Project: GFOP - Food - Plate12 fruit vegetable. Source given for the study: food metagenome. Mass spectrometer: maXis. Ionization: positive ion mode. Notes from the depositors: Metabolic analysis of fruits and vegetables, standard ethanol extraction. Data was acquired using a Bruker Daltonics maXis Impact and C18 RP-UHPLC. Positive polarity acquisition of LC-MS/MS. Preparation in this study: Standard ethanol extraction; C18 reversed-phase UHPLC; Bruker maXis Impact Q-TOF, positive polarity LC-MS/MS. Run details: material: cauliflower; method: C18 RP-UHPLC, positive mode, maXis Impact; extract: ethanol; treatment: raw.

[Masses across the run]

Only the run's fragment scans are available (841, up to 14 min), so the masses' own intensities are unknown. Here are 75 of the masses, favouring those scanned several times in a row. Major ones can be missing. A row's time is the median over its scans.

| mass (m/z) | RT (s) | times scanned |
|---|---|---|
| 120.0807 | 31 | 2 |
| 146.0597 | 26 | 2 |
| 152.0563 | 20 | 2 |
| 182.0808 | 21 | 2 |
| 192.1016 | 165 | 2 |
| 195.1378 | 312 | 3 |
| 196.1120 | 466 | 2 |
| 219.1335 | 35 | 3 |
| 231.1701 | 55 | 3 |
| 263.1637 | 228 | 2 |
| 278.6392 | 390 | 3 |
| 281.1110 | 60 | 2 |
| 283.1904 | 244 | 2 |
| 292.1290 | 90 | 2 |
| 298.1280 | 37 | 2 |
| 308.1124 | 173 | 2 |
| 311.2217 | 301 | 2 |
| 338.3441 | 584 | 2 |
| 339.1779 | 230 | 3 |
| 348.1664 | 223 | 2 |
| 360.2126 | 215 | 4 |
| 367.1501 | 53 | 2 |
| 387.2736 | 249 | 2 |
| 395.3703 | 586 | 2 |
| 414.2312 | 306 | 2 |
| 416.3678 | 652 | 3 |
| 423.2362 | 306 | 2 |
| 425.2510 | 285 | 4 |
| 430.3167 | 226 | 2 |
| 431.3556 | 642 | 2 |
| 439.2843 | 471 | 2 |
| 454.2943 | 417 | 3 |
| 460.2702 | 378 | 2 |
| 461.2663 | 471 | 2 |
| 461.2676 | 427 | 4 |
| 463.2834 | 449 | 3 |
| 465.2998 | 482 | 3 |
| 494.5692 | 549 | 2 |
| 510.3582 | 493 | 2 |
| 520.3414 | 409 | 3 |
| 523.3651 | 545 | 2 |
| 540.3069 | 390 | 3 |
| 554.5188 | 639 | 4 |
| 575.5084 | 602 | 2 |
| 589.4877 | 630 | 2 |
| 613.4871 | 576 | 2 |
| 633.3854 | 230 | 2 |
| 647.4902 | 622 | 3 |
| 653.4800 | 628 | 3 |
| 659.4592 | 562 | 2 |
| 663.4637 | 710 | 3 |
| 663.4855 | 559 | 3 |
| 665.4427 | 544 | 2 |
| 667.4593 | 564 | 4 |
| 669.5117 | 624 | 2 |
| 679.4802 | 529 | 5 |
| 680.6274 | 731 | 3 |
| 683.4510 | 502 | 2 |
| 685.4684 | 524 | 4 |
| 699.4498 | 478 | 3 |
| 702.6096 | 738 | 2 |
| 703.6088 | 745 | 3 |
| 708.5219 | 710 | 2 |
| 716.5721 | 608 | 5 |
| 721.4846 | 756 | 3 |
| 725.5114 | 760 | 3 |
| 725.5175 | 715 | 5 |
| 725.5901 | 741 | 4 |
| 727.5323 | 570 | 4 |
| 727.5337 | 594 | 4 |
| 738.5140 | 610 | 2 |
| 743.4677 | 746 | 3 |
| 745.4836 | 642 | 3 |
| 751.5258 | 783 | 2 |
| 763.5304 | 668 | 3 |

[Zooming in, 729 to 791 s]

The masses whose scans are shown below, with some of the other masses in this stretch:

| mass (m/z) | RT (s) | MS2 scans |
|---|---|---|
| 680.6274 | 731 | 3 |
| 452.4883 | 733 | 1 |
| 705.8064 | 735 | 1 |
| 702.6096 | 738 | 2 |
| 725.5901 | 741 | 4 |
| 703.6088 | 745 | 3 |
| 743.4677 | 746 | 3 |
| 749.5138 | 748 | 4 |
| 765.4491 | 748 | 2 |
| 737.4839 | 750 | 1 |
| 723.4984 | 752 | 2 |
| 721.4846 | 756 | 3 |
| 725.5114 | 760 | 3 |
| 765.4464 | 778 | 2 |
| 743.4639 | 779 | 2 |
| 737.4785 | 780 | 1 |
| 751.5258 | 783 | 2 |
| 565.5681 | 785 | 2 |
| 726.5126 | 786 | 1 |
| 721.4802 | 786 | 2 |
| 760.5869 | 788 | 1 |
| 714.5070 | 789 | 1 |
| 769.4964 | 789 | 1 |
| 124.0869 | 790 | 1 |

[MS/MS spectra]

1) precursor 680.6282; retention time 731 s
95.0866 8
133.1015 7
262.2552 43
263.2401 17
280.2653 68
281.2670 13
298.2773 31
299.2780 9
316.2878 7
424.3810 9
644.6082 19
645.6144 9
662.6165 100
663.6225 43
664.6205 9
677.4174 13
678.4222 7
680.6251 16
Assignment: Mass differences fit H2O to 662.6165, 2 H2O to 644.6082. By mass alone: 133.1015 C10H13+, 95.0866 C7H11+. Formula: undetermined. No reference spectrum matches.

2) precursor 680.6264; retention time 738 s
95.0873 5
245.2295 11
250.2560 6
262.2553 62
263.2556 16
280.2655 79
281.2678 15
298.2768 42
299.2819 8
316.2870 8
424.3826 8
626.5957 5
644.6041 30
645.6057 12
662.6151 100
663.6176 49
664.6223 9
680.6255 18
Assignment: Mass differences fit H2O to 662.6151, 2 H2O to 644.6041. Formula: undetermined. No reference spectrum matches.

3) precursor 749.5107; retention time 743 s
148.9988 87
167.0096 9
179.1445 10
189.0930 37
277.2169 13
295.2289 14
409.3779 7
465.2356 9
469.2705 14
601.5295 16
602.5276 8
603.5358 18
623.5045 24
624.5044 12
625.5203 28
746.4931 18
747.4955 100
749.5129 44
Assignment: Ion formula probably C41H75NaO8P+. This scan alone may not settle the call.
Assigned peaks: 179.1445 C12H19O+ | 277.2169 C18H29O2+ | 295.2289 C18H31O3+ | 465.2356 C23H39NaO6P+ | 625.5203 C39H70NaO4+ | 749.5129 C41H75NaO8P+ (precursor)

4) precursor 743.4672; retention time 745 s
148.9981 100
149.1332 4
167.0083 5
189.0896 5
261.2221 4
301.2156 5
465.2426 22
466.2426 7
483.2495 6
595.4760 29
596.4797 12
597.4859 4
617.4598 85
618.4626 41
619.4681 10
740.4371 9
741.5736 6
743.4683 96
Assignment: Likely formula C41H69O8P ([M+Na]+, ion C41H69NaO8P+). This scan alone may not settle the call.
Assigned peaks: 148.9981 C2H7NaO4P+ | 149.1332 C11H17+ | 167.0083 C2H9NaO5P+ | 189.0896 C10H14NaO2+ | 595.4760 C39H63O4+ | 743.4683 C41H69NaO8P+ (precursor)
Structure candidates for C41H69O8P [M+Na]+, most likely first: 37% CCC=CCC=CCC=CCCCCCCCC(=O)OCC(COP(=O)(O)OCC)OC(=O)CCCCCCCC=CCC=CCC=CCC | 8% CCC=CCC=CCC=CCCCCCCCCCC(=O)OC(COC(=O)CCCCCC=CCC=CCC=CCC)COP(=O)(O)OCC | 55% other

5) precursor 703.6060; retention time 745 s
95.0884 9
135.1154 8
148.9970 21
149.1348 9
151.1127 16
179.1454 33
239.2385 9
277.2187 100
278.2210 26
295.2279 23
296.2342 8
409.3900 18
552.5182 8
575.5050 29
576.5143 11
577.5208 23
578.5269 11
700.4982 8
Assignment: By mass alone: 151.1127 C10H15O+. Formula: undetermined. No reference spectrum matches.

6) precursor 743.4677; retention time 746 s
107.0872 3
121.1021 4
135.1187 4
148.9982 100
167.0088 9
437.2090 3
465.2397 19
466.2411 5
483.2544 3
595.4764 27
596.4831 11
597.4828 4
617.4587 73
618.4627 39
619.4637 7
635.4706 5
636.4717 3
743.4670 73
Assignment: Likely formula C41H69O8P ([M+Na]+, ion C41H69NaO8P+). This scan alone may not settle the call.
Assigned peaks: 148.9982 C2H7NaO4P+ | 167.0088 C2H9NaO5P+ | 595.4764 C39H63O4+ | 743.4670 C41H69NaO8P+ (precursor)
Structure candidates for C41H69O8P [M+Na]+, most likely first: 42% CCC=CCC=CCC=CCCCCCCCC(=O)OCC(COP(=O)(O)OCC)OC(=O)CCCCCCCC=CCC=CCC=CCC | 9% CCC=CCC=CCC=CCCCCCCCCCC(=O)OC(COC(=O)CCCCCC=CCC=CCC=CCC)COP(=O)(O)OCC | 49% other

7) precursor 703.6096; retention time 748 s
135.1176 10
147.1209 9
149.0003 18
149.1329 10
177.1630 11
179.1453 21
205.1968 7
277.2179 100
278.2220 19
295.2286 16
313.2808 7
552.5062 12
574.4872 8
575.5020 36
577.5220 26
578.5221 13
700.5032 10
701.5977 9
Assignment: By mass alone: 149.1329 C11H17+, 135.1176 C10H15+. Formula: undetermined. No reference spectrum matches.

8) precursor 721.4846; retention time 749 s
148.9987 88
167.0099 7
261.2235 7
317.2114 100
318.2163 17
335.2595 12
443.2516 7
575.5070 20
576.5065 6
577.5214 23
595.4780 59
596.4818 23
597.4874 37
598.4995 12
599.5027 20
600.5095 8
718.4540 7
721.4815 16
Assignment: [M+Na]+ of C39H71O8P; probably CCC=CCC=CCC=CCCCCCCCC(=O)OC(COC(=O)CCCCCCCCCCCCCCC)COP(=O)(O)OCC or a near isomer. Class: Glycerophospholipids.
Assigned peaks: 261.2235 C18H29O+ | 335.2595 C21H35O3+ | 443.2516 C21H41NaO6P+ | 575.5070 C37H67O4+ | 597.4874 C37H66NaO4+ | 599.5027 C37H68NaO4+ | 721.4815 C39H71NaO8P+ (precursor)
Structure candidates for C39H71O8P [M+Na]+, most likely first: 21% CCC=CCC=CCC=CCCCCCCCC(=O)OC(COC(=O)CCCCCCCCCCCCCCC)COP(=O)(O)OCC | 4% CCCC=CCC=CCCCCCCCC(=O)OC(COC(=O)CCCCCCCC=CCCCCCCCC)COP(=O)(O)OCC | 3% CCC=CCC=CCC=CCCCCCCCCCC(=O)OC(COC(=O)CCCCCCCCCCCCC)COP(=O)(O)OCC | 72% other

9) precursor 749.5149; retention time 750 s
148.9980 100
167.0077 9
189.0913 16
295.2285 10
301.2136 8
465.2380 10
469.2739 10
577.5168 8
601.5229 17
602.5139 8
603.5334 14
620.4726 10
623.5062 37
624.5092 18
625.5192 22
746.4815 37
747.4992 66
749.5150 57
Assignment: Likely formula C41H75O8P ([M+Na]+, ion C41H75NaO8P+). Class: Glycerophospholipids.
Assigned peaks: 148.9980 C2H7NaO4P+ | 167.0077 C2H9NaO5P+ | 189.0913 C12H13O2+ | 295.2285 C18H31O3+ | 301.2136 C18H30NaO2+ | 465.2380 C23H39NaO6P+ | 601.5229 C39H69O4+ | 625.5192 C39H70NaO4+ | 749.5150 C41H75NaO8P+ (precursor)

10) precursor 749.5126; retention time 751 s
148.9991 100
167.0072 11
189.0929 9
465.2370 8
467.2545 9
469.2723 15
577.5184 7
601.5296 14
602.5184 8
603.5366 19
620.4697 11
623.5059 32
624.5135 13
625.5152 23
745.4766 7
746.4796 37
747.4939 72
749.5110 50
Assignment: Likely formula C41H75O8P ([M+Na]+, ion C41H75NaO8P+). Class: Glycerophospholipids.
Assigned peaks: 167.0072 C2H9NaO5P+ | 465.2370 C23H39NaO6P+ | 625.5152 C39H70NaO4+ | 749.5110 C41H75NaO8P+ (precursor)

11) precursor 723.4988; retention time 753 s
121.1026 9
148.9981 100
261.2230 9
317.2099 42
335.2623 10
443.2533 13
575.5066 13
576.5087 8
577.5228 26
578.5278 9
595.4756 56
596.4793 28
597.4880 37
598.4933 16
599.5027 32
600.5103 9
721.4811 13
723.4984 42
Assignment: By mass alone: 121.1026 C9H13+. Formula: undetermined. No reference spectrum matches.

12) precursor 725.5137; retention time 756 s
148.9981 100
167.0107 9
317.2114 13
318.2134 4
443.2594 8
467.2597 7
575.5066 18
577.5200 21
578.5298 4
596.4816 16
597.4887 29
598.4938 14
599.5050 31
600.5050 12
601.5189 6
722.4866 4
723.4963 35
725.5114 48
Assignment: Likely formula C39H75O8P ([M+Na]+, ion C39H75NaO8P+). This scan alone may not settle the call.
Assigned peaks: 148.9981 C2H7NaO4P+ | 599.5050 C37H68NaO4+ | 601.5189 C37H70NaO4+ | 725.5114 C39H75NaO8P+ (precursor)

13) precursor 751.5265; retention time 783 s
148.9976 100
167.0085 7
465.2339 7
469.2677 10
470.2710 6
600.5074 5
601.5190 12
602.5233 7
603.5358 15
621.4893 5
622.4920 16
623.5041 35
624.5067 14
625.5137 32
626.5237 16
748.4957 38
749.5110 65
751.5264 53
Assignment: Likely formula C41H77O8P ([M+Na]+, ion C41H77NaO8P+). Class: Glycerophospholipids.
Assigned peaks: 148.9976 C2H7NaO4P+ | 167.0085 C2H9NaO5P+ | 469.2677 C23H43NaO6P+ | 751.5264 C41H77NaO8P+ (precursor)

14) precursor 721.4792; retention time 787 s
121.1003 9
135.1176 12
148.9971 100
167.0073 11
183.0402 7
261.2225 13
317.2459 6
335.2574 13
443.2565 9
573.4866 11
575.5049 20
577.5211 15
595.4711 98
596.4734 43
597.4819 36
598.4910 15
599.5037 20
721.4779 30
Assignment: [M+Na]+ of C39H71O8P; probably CCC=CCC=CCC=CCCCCCCCC(=O)OC(COC(=O)CCCCCCCCCCCCCCC)COP(=O)(O)OCC or a near isomer. Class: Glycerophospholipids.
Assigned peaks: 135.1176 C10H15+ | 148.9971 C2H7NaO4P+ | 167.0073 C2H9NaO5P+ | 261.2225 C18H29O+ | 599.5037 C37H68NaO4+ | 721.4779 C39H71NaO8P+ (precursor)
Structure candidates for C39H71O8P [M+Na]+, most likely first: 21% CCC=CCC=CCC=CCCCCCCCC(=O)OC(COC(=O)CCCCCCCCCCCCCCC)COP(=O)(O)OCC | 4% CCCC=CCC=CCCCCCCCC(=O)OC(COC(=O)CCCCCCCC=CCCCCCCCC)COP(=O)(O)OCC | 3% CCC=CCC=CCC=CCCCCCCCCCC(=O)OC(COC(=O)CCCCCCCCCCCCC)COP(=O)(O)OCC | 72% other

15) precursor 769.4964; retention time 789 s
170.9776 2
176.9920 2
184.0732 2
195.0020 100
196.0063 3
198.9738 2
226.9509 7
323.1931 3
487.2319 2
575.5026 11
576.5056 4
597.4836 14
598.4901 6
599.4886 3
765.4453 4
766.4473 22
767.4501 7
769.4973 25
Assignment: Ion formula probably C40H75NaO10P+.
Assigned peaks: 195.0020 C3H9NaO6P+ | 769.4973 C40H75NaO10P+ (precursor)

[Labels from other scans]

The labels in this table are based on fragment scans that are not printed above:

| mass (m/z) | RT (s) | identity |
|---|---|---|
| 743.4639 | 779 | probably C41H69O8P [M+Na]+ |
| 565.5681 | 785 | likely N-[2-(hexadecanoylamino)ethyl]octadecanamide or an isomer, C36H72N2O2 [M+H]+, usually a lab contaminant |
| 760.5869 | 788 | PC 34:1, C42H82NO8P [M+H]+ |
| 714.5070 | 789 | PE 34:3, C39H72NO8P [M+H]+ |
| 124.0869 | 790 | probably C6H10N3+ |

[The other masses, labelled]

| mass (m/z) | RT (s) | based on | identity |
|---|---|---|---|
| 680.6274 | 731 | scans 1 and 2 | not assigned |
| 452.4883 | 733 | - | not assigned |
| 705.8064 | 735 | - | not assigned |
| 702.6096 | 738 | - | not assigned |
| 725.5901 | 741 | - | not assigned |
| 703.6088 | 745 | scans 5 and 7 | not assigned |
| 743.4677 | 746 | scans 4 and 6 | probably C41H69O8P [M+Na]+ |
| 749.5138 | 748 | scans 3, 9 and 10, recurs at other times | probably C41H75O8P [M+Na]+ (perhaps background, or a peak's tail) |
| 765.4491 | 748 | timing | probably [M+2Na-H]+ of the molecule that gives 743.4677 (C41H69O8P) |
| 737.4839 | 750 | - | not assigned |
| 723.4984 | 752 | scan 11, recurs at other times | not assigned (perhaps background, or a peak's tail) |
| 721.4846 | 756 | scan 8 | likely CCC=CCC=CCC=CCCCCCCCC(=O)OC(COC(=O)CCCCCCCCCCCCCCC)COP(=O)(O)OCC or an isomer, C39H71O8P [M+Na]+ |
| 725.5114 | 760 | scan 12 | probably C39H75O8P [M+Na]+ |
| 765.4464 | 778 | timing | probably [M+2Na-H]+ of the molecule that gives 743.4639 (C41H69O8P) |
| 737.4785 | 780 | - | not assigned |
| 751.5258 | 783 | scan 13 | probably C41H77O8P [M+Na]+ |
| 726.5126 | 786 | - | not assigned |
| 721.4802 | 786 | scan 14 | likely CCC=CCC=CCC=CCCCCCCCC(=O)OC(COC(=O)CCCCCCCCCCCCCCC)COP(=O)(O)OCC or an isomer, C39H71O8P [M+Na]+ |
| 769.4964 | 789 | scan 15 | tentatively C40H75NaO10P+ |

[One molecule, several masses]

- At 746 s, 2 masses probably come from one molecule, C41H69O8P: 743.4677 [M+Na]+ and 765.4491 [M+2Na-H]+.
- At 779 s, 2 masses probably come from one molecule, C41H69O8P: 743.4639 [M+Na]+ and 765.4464 [M+2Na-H]+.